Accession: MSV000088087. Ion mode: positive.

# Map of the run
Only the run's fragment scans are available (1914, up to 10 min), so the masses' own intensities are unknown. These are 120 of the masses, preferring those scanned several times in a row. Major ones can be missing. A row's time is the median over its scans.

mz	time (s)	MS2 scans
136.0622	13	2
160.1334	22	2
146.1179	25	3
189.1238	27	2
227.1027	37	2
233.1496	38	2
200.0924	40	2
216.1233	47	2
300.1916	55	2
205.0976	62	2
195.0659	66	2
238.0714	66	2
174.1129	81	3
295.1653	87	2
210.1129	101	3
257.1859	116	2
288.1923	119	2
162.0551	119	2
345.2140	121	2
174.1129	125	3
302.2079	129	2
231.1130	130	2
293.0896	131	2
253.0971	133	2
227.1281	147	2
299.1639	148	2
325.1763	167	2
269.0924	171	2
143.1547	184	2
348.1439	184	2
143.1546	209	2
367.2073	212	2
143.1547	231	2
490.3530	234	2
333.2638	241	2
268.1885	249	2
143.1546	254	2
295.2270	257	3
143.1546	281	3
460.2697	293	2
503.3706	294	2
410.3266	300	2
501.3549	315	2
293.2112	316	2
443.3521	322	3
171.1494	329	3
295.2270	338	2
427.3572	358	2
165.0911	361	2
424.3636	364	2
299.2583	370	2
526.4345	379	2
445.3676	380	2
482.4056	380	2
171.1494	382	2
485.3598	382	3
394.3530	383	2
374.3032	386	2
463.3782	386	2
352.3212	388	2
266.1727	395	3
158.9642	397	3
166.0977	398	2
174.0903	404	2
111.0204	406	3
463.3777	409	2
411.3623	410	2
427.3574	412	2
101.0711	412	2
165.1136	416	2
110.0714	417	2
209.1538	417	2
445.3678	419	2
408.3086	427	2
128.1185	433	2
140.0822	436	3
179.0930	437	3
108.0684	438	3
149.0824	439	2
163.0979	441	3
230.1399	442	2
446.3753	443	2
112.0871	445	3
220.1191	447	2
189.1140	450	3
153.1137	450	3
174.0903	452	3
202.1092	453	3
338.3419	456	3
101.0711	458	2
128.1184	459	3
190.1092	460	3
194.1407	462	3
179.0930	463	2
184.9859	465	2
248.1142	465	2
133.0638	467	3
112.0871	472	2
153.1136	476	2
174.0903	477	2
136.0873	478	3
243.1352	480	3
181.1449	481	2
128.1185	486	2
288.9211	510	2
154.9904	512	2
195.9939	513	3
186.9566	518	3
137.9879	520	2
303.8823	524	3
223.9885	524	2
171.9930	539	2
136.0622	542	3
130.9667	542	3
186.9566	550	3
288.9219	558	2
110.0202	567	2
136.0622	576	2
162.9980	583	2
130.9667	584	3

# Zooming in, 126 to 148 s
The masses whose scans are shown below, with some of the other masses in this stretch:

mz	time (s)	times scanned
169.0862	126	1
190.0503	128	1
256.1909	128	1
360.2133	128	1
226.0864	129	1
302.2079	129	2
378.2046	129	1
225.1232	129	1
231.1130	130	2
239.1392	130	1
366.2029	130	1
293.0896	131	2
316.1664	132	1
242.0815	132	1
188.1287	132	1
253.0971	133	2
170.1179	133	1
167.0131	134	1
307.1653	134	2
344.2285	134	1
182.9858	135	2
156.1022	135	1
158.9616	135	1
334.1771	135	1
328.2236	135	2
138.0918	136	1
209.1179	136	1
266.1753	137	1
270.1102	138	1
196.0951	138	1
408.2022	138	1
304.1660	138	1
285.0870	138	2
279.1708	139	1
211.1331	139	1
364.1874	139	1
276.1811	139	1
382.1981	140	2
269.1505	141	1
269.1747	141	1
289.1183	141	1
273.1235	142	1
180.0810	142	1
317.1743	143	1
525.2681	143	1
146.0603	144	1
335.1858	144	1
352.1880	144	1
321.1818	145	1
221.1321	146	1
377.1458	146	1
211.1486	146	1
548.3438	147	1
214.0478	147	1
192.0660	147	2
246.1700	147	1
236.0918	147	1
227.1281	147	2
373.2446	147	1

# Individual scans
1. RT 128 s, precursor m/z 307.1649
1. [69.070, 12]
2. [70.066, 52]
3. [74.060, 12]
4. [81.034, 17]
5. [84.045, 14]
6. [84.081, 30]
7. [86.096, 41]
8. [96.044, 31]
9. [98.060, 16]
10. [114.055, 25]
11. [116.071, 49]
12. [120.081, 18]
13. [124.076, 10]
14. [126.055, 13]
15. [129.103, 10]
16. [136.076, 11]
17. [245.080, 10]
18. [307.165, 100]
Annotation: C16H23N2O4+; most likely C16H22N2O4 as [M+H]+. No structure assigned. A better scan would help confirm this. Estimated probability 0.73.
Peaks:
  307.165 C16H23N2O4+ precursor
  136.076 C8H10NO+
  129.103 C6H13N2O+
  126.055 C6H8NO2+
  124.076 C7H10NO+
  120.081 C8H10N+
  116.071 C5H10NO2+
  114.055 C5H8NO2+
  98.060 C5H8NO+
  96.044 C5H6NO+
  86.096 C5H12N+
  84.081 C5H10N+
  84.045 C4H6NO+
  81.034 C5H5O+
  74.060 C3H8NO+
  70.066 C4H8N+
  69.070 C5H9+

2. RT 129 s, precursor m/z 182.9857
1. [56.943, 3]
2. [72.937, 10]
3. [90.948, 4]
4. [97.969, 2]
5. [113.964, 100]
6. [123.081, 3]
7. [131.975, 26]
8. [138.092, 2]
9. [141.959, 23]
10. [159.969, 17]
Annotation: Reads as inorganic or metal-containing ion. Estimated probability 0.80.

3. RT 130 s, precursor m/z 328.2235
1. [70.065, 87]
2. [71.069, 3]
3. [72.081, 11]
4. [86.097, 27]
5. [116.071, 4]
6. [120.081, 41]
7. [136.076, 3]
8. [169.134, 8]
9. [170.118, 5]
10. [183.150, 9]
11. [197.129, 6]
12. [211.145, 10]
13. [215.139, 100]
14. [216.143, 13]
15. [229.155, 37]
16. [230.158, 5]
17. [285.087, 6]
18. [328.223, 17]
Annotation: C16H30N3O4+; most likely C16H29N3O4 as [M+H]+. No structure assigned. Estimated probability 0.99. Likely class: Carboxylic acids and derivatives.
Peaks:
  328.223 C16H30N3O4+ precursor
  229.155 C11H21N2O3+ (loss of C5H9NO)
  215.139 C10H19N2O3+
  211.145 C11H19N2O2+
  197.129 C10H17N2O2+
  183.150 C10H19N2O+
  170.118 C9H16NO2+
  169.134 C9H17N2O+
  120.081 C8H10N+
  86.097 C5H12N+
  72.081 C4H10N+
  70.065 C4H8N+
Ranked candidates for C16H29N3O4 [M+H]+:
  Ile-Val-Pro, CCC(C)C(N)C(=O)NC(C(=O)N1CCCC1C(=O)O)C(C)C, p=0.09
  Ile-Pro-Val, CCC(C)C(N)C(=O)N1CCCC1C(=O)NC(C(=O)O)C(C)C, p=0.07
  Val-Ile-Pro, CCC(C)C(NC(=O)C(N)C(C)C)C(=O)N1CCCC1C(=O)O, p=0.03
  none of these, p=0.81

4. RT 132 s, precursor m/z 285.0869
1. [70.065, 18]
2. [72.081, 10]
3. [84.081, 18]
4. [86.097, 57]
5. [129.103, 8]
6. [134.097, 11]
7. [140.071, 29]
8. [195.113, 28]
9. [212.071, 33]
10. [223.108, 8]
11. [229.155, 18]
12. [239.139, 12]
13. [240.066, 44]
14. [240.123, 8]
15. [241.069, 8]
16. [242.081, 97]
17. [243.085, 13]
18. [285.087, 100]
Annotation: Tentative composition C15H13N2O4+. A better scan would help confirm this.

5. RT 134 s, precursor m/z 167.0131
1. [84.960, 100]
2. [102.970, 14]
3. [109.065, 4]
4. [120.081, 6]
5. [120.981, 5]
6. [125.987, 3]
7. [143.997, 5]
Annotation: Reads as inorganic or metal-containing ion. Estimated probability 0.80.

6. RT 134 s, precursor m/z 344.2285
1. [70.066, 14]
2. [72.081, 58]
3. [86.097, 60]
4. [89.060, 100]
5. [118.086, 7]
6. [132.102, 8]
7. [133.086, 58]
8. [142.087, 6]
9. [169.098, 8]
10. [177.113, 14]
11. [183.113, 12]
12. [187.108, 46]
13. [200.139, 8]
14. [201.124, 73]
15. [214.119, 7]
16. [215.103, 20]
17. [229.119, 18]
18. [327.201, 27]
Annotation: Composition C14H34NO8+; not identified further. Estimated probability 1.00. Likely class: Organooxygen compounds.
Peaks:
  327.201 C14H31O8+ (loss of NH3)
  177.113 C8H17O4+
  133.086 C6H13O3+
  89.060 C4H9O2+

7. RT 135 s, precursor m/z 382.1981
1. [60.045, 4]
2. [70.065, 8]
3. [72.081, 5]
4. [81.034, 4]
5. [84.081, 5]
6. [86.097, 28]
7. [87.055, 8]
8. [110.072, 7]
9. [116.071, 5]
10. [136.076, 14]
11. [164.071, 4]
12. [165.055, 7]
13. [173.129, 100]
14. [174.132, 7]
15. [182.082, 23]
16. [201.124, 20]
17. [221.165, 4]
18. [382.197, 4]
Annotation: C18H28N3O6+; most likely C18H27N3O6 as [M+H]+. No structure assigned. Estimated probability 0.98. Likely class: Polypeptides.
Peaks:
  382.197 C18H28N3O6+ precursor
  221.165 C13H21N2O+
  201.124 C9H17N2O3+
  182.082 C9H12NO3+
  173.129 C8H17N2O2+
  165.055 C9H9O3+
  164.071 C9H10NO2+
  136.076 C8H10NO+
  116.071 C5H10NO2+
  110.072 C5H8N3+
  87.055 C3H7N2O+
  86.097 C5H12N+
  84.081 C5H10N+
  72.081 C4H10N+
  70.065 C4H8N+

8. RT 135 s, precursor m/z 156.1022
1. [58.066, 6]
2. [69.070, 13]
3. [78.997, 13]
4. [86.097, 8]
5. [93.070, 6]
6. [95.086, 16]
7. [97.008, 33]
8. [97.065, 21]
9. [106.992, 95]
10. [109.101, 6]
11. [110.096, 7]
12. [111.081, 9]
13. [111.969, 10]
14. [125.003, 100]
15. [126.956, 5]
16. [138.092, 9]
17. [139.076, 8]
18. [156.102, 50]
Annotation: Composition C8H14NO2+; not identified further. Much of the strong signal is not assigned to this ion.

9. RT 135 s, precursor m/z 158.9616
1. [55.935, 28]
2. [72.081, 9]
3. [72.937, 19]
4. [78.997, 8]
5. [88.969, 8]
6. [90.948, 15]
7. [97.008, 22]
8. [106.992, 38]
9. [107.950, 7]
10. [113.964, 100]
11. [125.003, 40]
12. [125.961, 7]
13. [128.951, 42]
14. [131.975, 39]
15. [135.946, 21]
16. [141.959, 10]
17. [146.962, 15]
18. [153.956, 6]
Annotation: Reads as salt cluster ion. Estimated probability 0.80.

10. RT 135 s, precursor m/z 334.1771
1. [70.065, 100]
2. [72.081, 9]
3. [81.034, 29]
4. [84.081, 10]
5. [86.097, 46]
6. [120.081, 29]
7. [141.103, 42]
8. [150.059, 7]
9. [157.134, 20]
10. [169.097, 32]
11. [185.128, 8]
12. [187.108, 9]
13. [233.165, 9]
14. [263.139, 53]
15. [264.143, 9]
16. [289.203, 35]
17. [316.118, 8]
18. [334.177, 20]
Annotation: Tentative composition C17H24N3O4+. Estimated probability 0.72.
Peaks:
  334.177 C17H24N3O4+ precursor
  263.139 C14H19N2O3+ (loss of C3H5NO)
  233.165 C14H21N2O+
  187.108 C8H15N2O3+
  185.128 C9H17N2O2+
  169.097 C8H13N2O2+
  157.134 C8H17N2O+
  141.103 C7H13N2O+
  120.081 C8H10N+
  86.097 C5H12N+
  84.081 C5H10N+
  81.034 C5H5O+
  72.081 C4H10N+
  70.065 C4H8N+

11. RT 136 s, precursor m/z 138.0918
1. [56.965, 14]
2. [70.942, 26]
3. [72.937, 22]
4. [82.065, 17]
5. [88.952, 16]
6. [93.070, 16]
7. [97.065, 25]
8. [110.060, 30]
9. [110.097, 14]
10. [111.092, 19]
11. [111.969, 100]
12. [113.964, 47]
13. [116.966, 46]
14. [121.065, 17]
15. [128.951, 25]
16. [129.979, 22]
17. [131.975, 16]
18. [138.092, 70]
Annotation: Tentative composition C8H12NO+. A better scan would help confirm this. Much of the strong signal is not assigned to this ion.

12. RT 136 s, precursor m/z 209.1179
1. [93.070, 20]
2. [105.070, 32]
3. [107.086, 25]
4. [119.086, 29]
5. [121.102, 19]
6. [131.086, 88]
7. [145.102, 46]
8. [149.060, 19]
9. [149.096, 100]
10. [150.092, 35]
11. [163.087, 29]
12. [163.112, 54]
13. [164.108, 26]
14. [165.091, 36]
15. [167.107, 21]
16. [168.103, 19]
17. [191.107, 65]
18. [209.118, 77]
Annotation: Precursor loses H2O to 191.107, CH2O2 to 163.112, C2H4O2 to 149.096, CH2O2 + H2O to 145.102. Small ions: 168.103 C9H14NO2+, 167.107 C10H15O2+, 165.091 C10H13O2+, 164.108 C10H14NO+, 163.112 C11H15O+, 150.092 C9H12NO+, 149.096 C10H13O+, 145.102 C11H13+, 131.086 C10H11+, 121.102 C9H13+, 119.086 C9H11+, 107.086 C8H11+, 105.070 C8H9+, 93.070 C7H9+. No formula scored well. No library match.

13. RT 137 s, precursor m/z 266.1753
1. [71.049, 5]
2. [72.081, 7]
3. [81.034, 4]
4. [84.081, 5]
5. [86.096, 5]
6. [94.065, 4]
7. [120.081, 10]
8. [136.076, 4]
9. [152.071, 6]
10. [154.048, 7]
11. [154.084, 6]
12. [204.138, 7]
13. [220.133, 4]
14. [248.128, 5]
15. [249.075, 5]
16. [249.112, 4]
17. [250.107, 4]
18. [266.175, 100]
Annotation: C15H24NO3+; most likely C15H23NO3 as [M+H]+. No structure assigned. Estimated probability 0.85.
Peaks:
  266.175 C15H24NO3+ precursor
  220.133 C13H18NO2+ (loss of C2H6O)
  204.138 C13H18NO+ (loss of C2H6O2)
  152.071 C8H10NO2+
  136.076 C8H10NO+
  120.081 C8H10N+
  94.065 C6H8N+
  86.096 C5H12N+
  84.081 C5H10N+
  81.034 C5H5O+
  72.081 C4H10N+
  71.049 C4H7O+

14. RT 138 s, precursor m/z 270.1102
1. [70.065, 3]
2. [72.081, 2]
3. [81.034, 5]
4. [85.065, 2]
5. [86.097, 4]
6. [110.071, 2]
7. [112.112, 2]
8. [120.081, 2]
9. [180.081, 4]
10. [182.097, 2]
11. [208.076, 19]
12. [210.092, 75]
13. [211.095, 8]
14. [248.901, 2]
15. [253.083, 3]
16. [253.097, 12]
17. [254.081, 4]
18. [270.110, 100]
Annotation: Small ions: 86.097 C5H12N+, 81.034 C5H5O+. Candidate ion formulas, none certain: C14H17NNaO3+, score 0.08. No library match.

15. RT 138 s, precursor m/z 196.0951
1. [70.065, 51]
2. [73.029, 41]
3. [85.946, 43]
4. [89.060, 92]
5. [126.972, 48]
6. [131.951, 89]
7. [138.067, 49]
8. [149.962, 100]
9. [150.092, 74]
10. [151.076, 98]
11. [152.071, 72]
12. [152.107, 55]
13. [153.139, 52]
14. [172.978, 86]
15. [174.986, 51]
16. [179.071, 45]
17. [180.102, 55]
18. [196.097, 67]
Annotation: Tentative composition C8H15NNaO3+. Another ion of the same compound would help confirm this.

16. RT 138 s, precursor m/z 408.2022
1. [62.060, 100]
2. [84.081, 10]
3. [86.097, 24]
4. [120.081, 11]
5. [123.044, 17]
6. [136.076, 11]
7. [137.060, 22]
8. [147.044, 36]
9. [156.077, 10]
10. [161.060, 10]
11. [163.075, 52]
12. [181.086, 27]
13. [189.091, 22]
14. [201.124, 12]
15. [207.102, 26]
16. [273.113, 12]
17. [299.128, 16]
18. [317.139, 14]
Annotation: C21H30NO7+; most likely C21H29NO7 as [M+H]+. No structure assigned. Estimated probability 0.86.
Peaks:
  317.139 C18H21O5+ (loss of C3H9NO2)
  299.128 C18H19O4+
  273.113 C16H17O4+
  207.102 C12H15O3+
  189.091 C12H13O2+
  181.086 C10H13O3+
  163.075 C10H11O2+
  161.060 C10H9O2+
  147.044 C9H7O2+
  137.060 C8H9O2+
  136.076 C8H10NO+
  123.044 C7H7O2+
  120.081 C8H10N+
  86.097 C5H12N+
  84.081 C5H10N+
  62.060 C2H8NO+

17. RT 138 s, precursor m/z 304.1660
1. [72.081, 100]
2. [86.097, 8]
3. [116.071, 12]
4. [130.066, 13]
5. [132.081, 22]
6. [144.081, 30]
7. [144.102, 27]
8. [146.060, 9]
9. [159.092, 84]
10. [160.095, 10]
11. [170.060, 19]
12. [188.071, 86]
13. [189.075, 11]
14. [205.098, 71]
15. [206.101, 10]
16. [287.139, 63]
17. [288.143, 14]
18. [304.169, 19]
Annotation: [M+H]+ of C16H21N3O3. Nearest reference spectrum Val-trp, C(=O)(O)C(Cc1c[nH]c2ccccc12)NC(=O)C(N)C(C)C; the fit is partial, so an isomer is as likely.
Peaks:
  304.169 C16H22N3O3+ precursor
  287.139 C16H19N2O3+ (loss of NH3)
  205.098 C11H13N2O2+ (loss of C5H9NO)
  188.071 C11H10NO2+
  170.060 C11H8NO+
  159.092 C10H11N2+
  146.060 C9H8NO+
  144.102 C7H14NO2+
  144.081 C10H10N+
  132.081 C9H10N+
  130.066 C9H8N+
  116.071 C5H10NO2+
  86.097 C5H12N+
  72.081 C4H10N+

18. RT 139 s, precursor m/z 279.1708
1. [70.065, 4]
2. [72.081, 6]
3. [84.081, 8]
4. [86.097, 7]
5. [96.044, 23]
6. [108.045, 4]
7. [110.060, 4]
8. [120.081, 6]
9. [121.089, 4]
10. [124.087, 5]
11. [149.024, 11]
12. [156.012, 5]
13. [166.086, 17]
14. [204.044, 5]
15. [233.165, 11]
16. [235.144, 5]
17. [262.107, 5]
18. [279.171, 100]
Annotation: C15H23N2O3+; most likely C15H22N2O3 as [M+H]+. No structure assigned. Estimated probability 0.80.
Peaks:
  279.171 C15H23N2O3+ precursor
  235.144 C13H19N2O2+ (loss of C2H4O)
  233.165 C14H21N2O+ (loss of CH2O2)
  166.086 C9H12NO2+
  149.024 C8H5O3+
  121.089 C8H11N+•
  120.081 C8H10N+
  110.060 C6H8NO+
  108.045 C6H6NO+
  96.044 C5H6NO+
  86.097 C5H12N+
  84.081 C5H10N+
  72.081 C4H10N+
  70.065 C4H8N+

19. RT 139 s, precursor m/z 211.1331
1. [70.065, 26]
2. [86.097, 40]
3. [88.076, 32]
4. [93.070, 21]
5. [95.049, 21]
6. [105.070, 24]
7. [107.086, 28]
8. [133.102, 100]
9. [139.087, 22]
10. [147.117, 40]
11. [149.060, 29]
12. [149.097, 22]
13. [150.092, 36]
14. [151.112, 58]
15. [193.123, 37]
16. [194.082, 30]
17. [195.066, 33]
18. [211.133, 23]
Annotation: Precursor loses H2O to 193.123, C2H4O2 to 151.112, CH2O2 + H2O to 147.117. Small ions: 151.112 C10H15O+, 150.092 C9H12NO+, 149.097 C10H13O+, 147.117 C11H15+, 139.087 C7H11N2O+, 133.102 C10H13+, 107.086 C8H11+, 105.070 C8H9+, 95.049 C6H7O+, 93.070 C7H9+, 88.076 C4H10NO+, 86.097 C5H12N+. No formula scored well. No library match.

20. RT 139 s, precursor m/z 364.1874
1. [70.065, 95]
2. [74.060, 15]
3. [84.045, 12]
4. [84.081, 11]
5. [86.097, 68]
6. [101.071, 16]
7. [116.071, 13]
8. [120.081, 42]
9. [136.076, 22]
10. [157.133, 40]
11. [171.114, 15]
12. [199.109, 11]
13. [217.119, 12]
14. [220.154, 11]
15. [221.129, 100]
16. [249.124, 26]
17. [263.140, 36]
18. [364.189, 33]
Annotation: Tentative composition C18H26N3O5+. Another ion of the same compound would help confirm this. Estimated probability 0.60.
Peaks:
  364.189 C18H26N3O5+ precursor
  263.140 C14H19N2O3+
  249.124 C13H17N2O3+
  221.129 C12H17N2O2+
  220.154 C10H22NO4+
  217.119 C9H17N2O4+
  199.109 C9H15N2O3+
  171.114 C8H15N2O2+
  157.133 C8H17N2O+
  136.076 C8H10NO+
  120.081 C8H10N+
  116.071 C5H10NO2+
  101.071 C4H9N2O+
  86.097 C5H12N+
  84.081 C5H10N+
  84.045 C4H6NO+
  74.060 C3H8NO+
  70.065 C4H8N+

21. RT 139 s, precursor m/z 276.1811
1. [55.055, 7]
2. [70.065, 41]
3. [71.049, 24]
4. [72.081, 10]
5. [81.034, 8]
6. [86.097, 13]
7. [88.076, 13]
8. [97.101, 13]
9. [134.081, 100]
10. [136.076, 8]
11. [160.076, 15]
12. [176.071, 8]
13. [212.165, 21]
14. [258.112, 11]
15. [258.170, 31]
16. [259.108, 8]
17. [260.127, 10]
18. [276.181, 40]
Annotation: Tentative composition C13H26NO5+. Estimated probability 0.62.
Peaks:
  276.181 C13H26NO5+ precursor
  258.170 C13H24NO4+ (loss of H2O)
  212.165 C12H22NO2+ (loss of CH2O2 + H2O)
  160.076 C10H10NO+
  136.076 C8H10NO+
  134.081 C5H12NO3+
  97.101 C7H13+
  88.076 C4H10NO+
  86.097 C5H12N+
  81.034 C5H5O+
  72.081 C4H10N+
  71.049 C4H7O+
  70.065 C4H8N+
  55.055 C4H7+

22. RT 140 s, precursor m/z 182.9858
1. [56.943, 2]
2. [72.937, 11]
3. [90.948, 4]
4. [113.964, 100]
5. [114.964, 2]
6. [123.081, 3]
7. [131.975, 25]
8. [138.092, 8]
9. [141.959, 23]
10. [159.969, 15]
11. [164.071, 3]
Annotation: Reads as inorganic or metal-containing ion. Estimated probability 0.80.

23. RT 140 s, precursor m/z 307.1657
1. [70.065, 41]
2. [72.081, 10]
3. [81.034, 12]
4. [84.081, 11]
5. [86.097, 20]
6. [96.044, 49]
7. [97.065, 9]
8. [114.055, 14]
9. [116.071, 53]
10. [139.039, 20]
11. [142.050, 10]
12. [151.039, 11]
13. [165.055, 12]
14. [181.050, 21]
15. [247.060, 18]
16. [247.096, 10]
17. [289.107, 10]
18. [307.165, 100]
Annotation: Tentative composition C16H23N2O4+. A better scan would help confirm this. Estimated probability 0.89.
Peaks:
  307.165 C16H23N2O4+ precursor
  247.096 C14H15O4+ (loss of C2H8N2)
  181.050 C9H9O4+
  165.055 C9H9O3+
  151.039 C8H7O3+
  142.050 C6H8NO3+
  139.039 C7H7O3+
  116.071 C5H10NO2+
  114.055 C5H8NO2+
  97.065 C6H9O+
  96.044 C5H6NO+
  86.097 C5H12N+
  84.081 C5H10N+
  81.034 C5H5O+
  72.081 C4H10N+
  70.065 C4H8N+

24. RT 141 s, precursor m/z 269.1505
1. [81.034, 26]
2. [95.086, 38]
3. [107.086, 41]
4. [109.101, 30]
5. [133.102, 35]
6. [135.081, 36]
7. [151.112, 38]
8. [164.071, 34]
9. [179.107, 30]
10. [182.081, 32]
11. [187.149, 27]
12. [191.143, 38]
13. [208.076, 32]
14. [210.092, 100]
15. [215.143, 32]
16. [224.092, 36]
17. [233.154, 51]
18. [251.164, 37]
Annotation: Tentative composition C13H21N2O4+. A better scan would help confirm this. Estimated probability 0.76.
Peaks:
  224.092 C11H14NO4+ (loss of C2H7N)
  182.081 C9H12NO3+ (loss of C4H9NO)
  179.107 C11H15O2+ (loss of C2H6N2O2)
  164.071 C9H10NO2+
  151.112 C10H15O+
  135.081 C9H11O+
  133.102 C10H13+
  109.101 C8H13+
  107.086 C8H11+
  95.086 C7H11+
  81.034 C5H5O+

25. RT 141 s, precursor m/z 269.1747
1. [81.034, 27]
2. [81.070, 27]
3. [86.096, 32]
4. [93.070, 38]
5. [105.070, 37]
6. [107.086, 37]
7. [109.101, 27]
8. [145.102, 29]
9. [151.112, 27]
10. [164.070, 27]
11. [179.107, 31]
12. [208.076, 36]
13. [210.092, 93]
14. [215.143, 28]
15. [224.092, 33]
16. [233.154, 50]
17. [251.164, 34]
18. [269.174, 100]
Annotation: Precursor loses H2O to 251.164, 2 H2O to 233.154, 3 H2O to 215.143. Small ions: 151.112 C10H15O+, 109.101 C8H13+, 107.086 C8H11+, 105.070 C8H9+, 93.070 C7H9+, 86.096 C5H12N+, 81.070 C6H9+, 81.034 C5H5O+. No formula scored well. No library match.

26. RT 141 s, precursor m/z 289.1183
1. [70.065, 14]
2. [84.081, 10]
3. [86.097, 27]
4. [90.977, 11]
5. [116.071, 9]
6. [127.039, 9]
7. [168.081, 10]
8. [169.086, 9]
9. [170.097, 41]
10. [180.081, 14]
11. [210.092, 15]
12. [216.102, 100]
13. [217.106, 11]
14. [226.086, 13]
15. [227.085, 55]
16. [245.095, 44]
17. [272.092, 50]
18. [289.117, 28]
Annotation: C15H17N2O4+; most likely C15H16N2O4 as [M+H]+. No structure assigned. Estimated probability 0.95. Likely class: Harmala alkaloids.
Peaks:
  289.117 C15H17N2O4+ precursor
  272.092 C15H14NO4+ (loss of NH3)
  226.086 C14H12NO2+ (loss of CH5NO2)
  216.102 C13H14NO2+ (loss of C2H3NO2)
  210.092 C14H12NO+ (loss of CH5NO3)
  180.081 C13H10N+
  170.097 C12H12N+
  169.086 C9H13O3+
  168.081 C12H10N+
  127.039 C6H7O3+
  116.071 C5H10NO2+
  86.097 C5H12N+
  84.081 C5H10N+
  70.065 C4H8N+
Ranked candidates for C15H16N2O4 [M+H]+:
  O=C(O)CCC1NC(C(=O)O)Cc2c1[nH]c1ccccc21, p=0.50
  O=C(O)CCC1(C(=O)O)NCCc2c1[nH]c1ccccc21, p=0.05
  none of these, p=0.45

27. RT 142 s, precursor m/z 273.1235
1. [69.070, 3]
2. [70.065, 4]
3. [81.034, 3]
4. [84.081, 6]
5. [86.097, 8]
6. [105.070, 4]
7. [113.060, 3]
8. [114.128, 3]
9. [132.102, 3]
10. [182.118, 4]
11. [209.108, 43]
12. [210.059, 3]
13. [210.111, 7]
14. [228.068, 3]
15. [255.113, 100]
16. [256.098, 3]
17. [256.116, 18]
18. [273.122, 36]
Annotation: C15H17N2O3+; most likely C15H16N2O3 as [M+H]+. No structure assigned. Estimated probability 0.78.
Peaks:
  273.122 C15H17N2O3+ precursor
  255.113 C15H15N2O2+ (loss of H2O)
  209.108 C14H13N2+ (loss of CH2O2 + H2O)
  86.097 C5H12N+
  84.081 C5H10N+
  70.065 C4H8N+

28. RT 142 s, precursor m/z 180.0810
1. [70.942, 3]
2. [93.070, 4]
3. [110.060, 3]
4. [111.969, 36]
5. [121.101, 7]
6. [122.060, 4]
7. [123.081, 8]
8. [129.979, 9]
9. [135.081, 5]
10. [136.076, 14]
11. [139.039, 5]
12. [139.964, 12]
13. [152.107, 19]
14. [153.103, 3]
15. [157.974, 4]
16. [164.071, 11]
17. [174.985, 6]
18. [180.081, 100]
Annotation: No formula scored well. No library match.

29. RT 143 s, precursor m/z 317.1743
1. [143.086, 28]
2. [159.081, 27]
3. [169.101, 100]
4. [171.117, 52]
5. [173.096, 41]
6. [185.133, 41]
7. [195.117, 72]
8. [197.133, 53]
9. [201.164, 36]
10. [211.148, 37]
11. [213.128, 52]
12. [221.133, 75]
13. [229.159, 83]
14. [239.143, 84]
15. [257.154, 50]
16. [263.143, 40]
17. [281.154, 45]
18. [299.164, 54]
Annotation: Composition C19H25O4+; not identified further. Estimated probability 1.00.
Peaks:
  299.164 C19H23O3+ (loss of H2O)
  281.154 C19H21O2+ (loss of 2 H2O)
  263.143 C19H19O+ (loss of 3 H2O)
  257.154 C17H21O2+ (loss of C2H4O2)
  239.143 C17H19O+ (loss of C2H6O3)
  229.159 C16H21O+ (loss of C3H4O3)
  221.133 C17H17+
  213.128 C15H17O+
  211.148 C16H19+
  201.164 C15H21+
  197.133 C15H17+
  195.117 C15H15+
  185.133 C14H17+
  173.096 C12H13O+
  171.117 C13H15+
  169.101 C13H13+
  159.081 C11H11O+
  143.086 C11H11+

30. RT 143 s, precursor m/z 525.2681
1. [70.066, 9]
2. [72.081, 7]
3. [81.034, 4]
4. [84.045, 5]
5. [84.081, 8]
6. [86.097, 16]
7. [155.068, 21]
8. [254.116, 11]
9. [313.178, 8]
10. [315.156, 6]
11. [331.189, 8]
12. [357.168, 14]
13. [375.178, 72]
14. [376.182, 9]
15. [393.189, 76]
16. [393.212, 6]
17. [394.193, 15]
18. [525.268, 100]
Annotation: Small ions: 86.097 C5H12N+, 84.081 C5H10N+, 84.045 C4H6NO+, 81.034 C5H5O+, 72.081 C4H10N+, 70.066 C4H8N+. No formula scored well. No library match.

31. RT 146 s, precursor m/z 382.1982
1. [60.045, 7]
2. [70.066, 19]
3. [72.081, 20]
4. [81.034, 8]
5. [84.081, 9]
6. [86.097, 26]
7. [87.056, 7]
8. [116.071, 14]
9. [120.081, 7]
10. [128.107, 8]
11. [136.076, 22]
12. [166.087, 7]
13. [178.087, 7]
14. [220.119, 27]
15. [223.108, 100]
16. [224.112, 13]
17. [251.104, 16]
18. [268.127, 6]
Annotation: Tentatively Ser-Tyr-Ile, CCC(C)C(NC(=O)C(Cc1ccc(O)cc1)NC(=O)C(N)CO)C(=O)O or a related isomer (C18H27N3O6, [M+H]+). Estimated probability 0.51.
Peaks:
  251.104 C12H15N2O4+
  223.108 C11H15N2O3+
  178.087 C10H12NO2+
  166.087 C9H12NO2+
  136.076 C8H10NO+
  128.107 C7H14NO+
  120.081 C8H10N+
  116.071 C5H10NO2+
  87.056 C3H7N2O+
  86.097 C5H12N+
  84.081 C5H10N+
  81.034 C5H5O+
  72.081 C4H10N+
  70.066 C4H8N+
  60.045 C2H6NO+
Ranked candidates for C18H27N3O6 [M+H]+:
  Ser-Tyr-Ile, CCC(C)C(NC(=O)C(Cc1ccc(O)cc1)NC(=O)C(N)CO)C(=O)O, p=0.17
  Ser-Tyr-Leu, CC(C)CC(NC(=O)C(Cc1ccc(O)cc1)NC(=O)C(N)CO)C(=O)O, p=0.13
  none of these, p=0.70

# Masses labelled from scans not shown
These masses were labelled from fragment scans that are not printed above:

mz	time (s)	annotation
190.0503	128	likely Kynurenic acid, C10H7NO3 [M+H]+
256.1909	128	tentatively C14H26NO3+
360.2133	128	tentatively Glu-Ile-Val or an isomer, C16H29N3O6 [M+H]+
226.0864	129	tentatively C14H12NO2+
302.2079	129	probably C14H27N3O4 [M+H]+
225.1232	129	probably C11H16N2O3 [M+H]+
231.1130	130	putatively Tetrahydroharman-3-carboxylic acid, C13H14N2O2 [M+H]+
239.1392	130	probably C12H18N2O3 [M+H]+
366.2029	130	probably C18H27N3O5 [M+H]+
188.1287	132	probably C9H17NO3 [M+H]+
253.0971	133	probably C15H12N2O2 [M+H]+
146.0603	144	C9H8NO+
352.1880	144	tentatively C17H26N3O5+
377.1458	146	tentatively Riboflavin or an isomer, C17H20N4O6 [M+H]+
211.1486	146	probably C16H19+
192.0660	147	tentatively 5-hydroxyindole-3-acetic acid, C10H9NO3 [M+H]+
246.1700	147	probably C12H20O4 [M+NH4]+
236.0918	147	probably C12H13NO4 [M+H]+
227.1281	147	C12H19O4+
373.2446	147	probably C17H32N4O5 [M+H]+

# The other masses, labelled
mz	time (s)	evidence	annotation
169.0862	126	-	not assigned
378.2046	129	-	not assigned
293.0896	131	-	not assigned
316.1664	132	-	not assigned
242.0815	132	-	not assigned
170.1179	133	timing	probably [M+H-H2O]+ of the molecule that gives 188.1287 (C9H17NO3)
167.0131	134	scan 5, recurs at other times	probably an inorganic or metal-containing ion (perhaps background, or a peak's tail)
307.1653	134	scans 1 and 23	probably C16H22N2O4 [M+H]+
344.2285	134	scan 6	C14H34NO8+
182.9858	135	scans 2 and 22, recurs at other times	probably an inorganic or metal-containing ion (perhaps background, or a peak's tail)
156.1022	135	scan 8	probably C8H14NO2+ (the spectrum may be mixed)
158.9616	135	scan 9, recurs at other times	probably a salt cluster ion (perhaps background, or a peak's tail)
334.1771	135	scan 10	tentatively C17H24N3O4+
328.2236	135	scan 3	probably C16H29N3O4 [M+H]+
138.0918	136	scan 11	tentatively C8H12NO+ (the spectrum may be mixed)
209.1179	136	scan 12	not assigned
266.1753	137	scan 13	probably C15H23NO3 [M+H]+
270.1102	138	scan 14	not assigned
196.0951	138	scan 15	tentatively C8H15NNaO3+
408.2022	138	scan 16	probably C21H29NO7 [M+H]+
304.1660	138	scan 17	tentatively Val-trp or an isomer, C16H21N3O3 [M+H]+
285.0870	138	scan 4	tentatively C15H13N2O4+
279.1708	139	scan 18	probably C15H22N2O3 [M+H]+
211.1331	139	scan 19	not assigned
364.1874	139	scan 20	tentatively C18H26N3O5+
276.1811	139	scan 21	tentatively C13H26NO5+
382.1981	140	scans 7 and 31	tentatively Ser-Tyr-Ile or an isomer, C18H27N3O6 [M+H]+
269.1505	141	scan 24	tentatively C13H21N2O4+
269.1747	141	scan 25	not assigned
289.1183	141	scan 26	probably C15H16N2O4 [M+H]+
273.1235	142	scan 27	probably C15H16N2O3 [M+H]+
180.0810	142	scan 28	not assigned
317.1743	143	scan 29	C19H25O4+
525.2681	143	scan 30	not assigned
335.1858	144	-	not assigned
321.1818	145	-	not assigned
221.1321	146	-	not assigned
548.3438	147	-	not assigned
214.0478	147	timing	probably [M+Na]+ of the molecule that gives 192.0660 (tentatively 5-hydroxyindole-3-acetic acid)

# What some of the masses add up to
- At 132 s, 2 masses probably come from one molecule, C9H17NO3: 188.1287 [M+H]+ and 170.1179 [M+H-H2O]+.
- At 147 s, 2 masses probably come from one molecule, tentatively 5-hydroxyindole-3-acetic acid (C10H9NO3): 192.0660 [M+H]+ and 214.0478 [M+Na]+.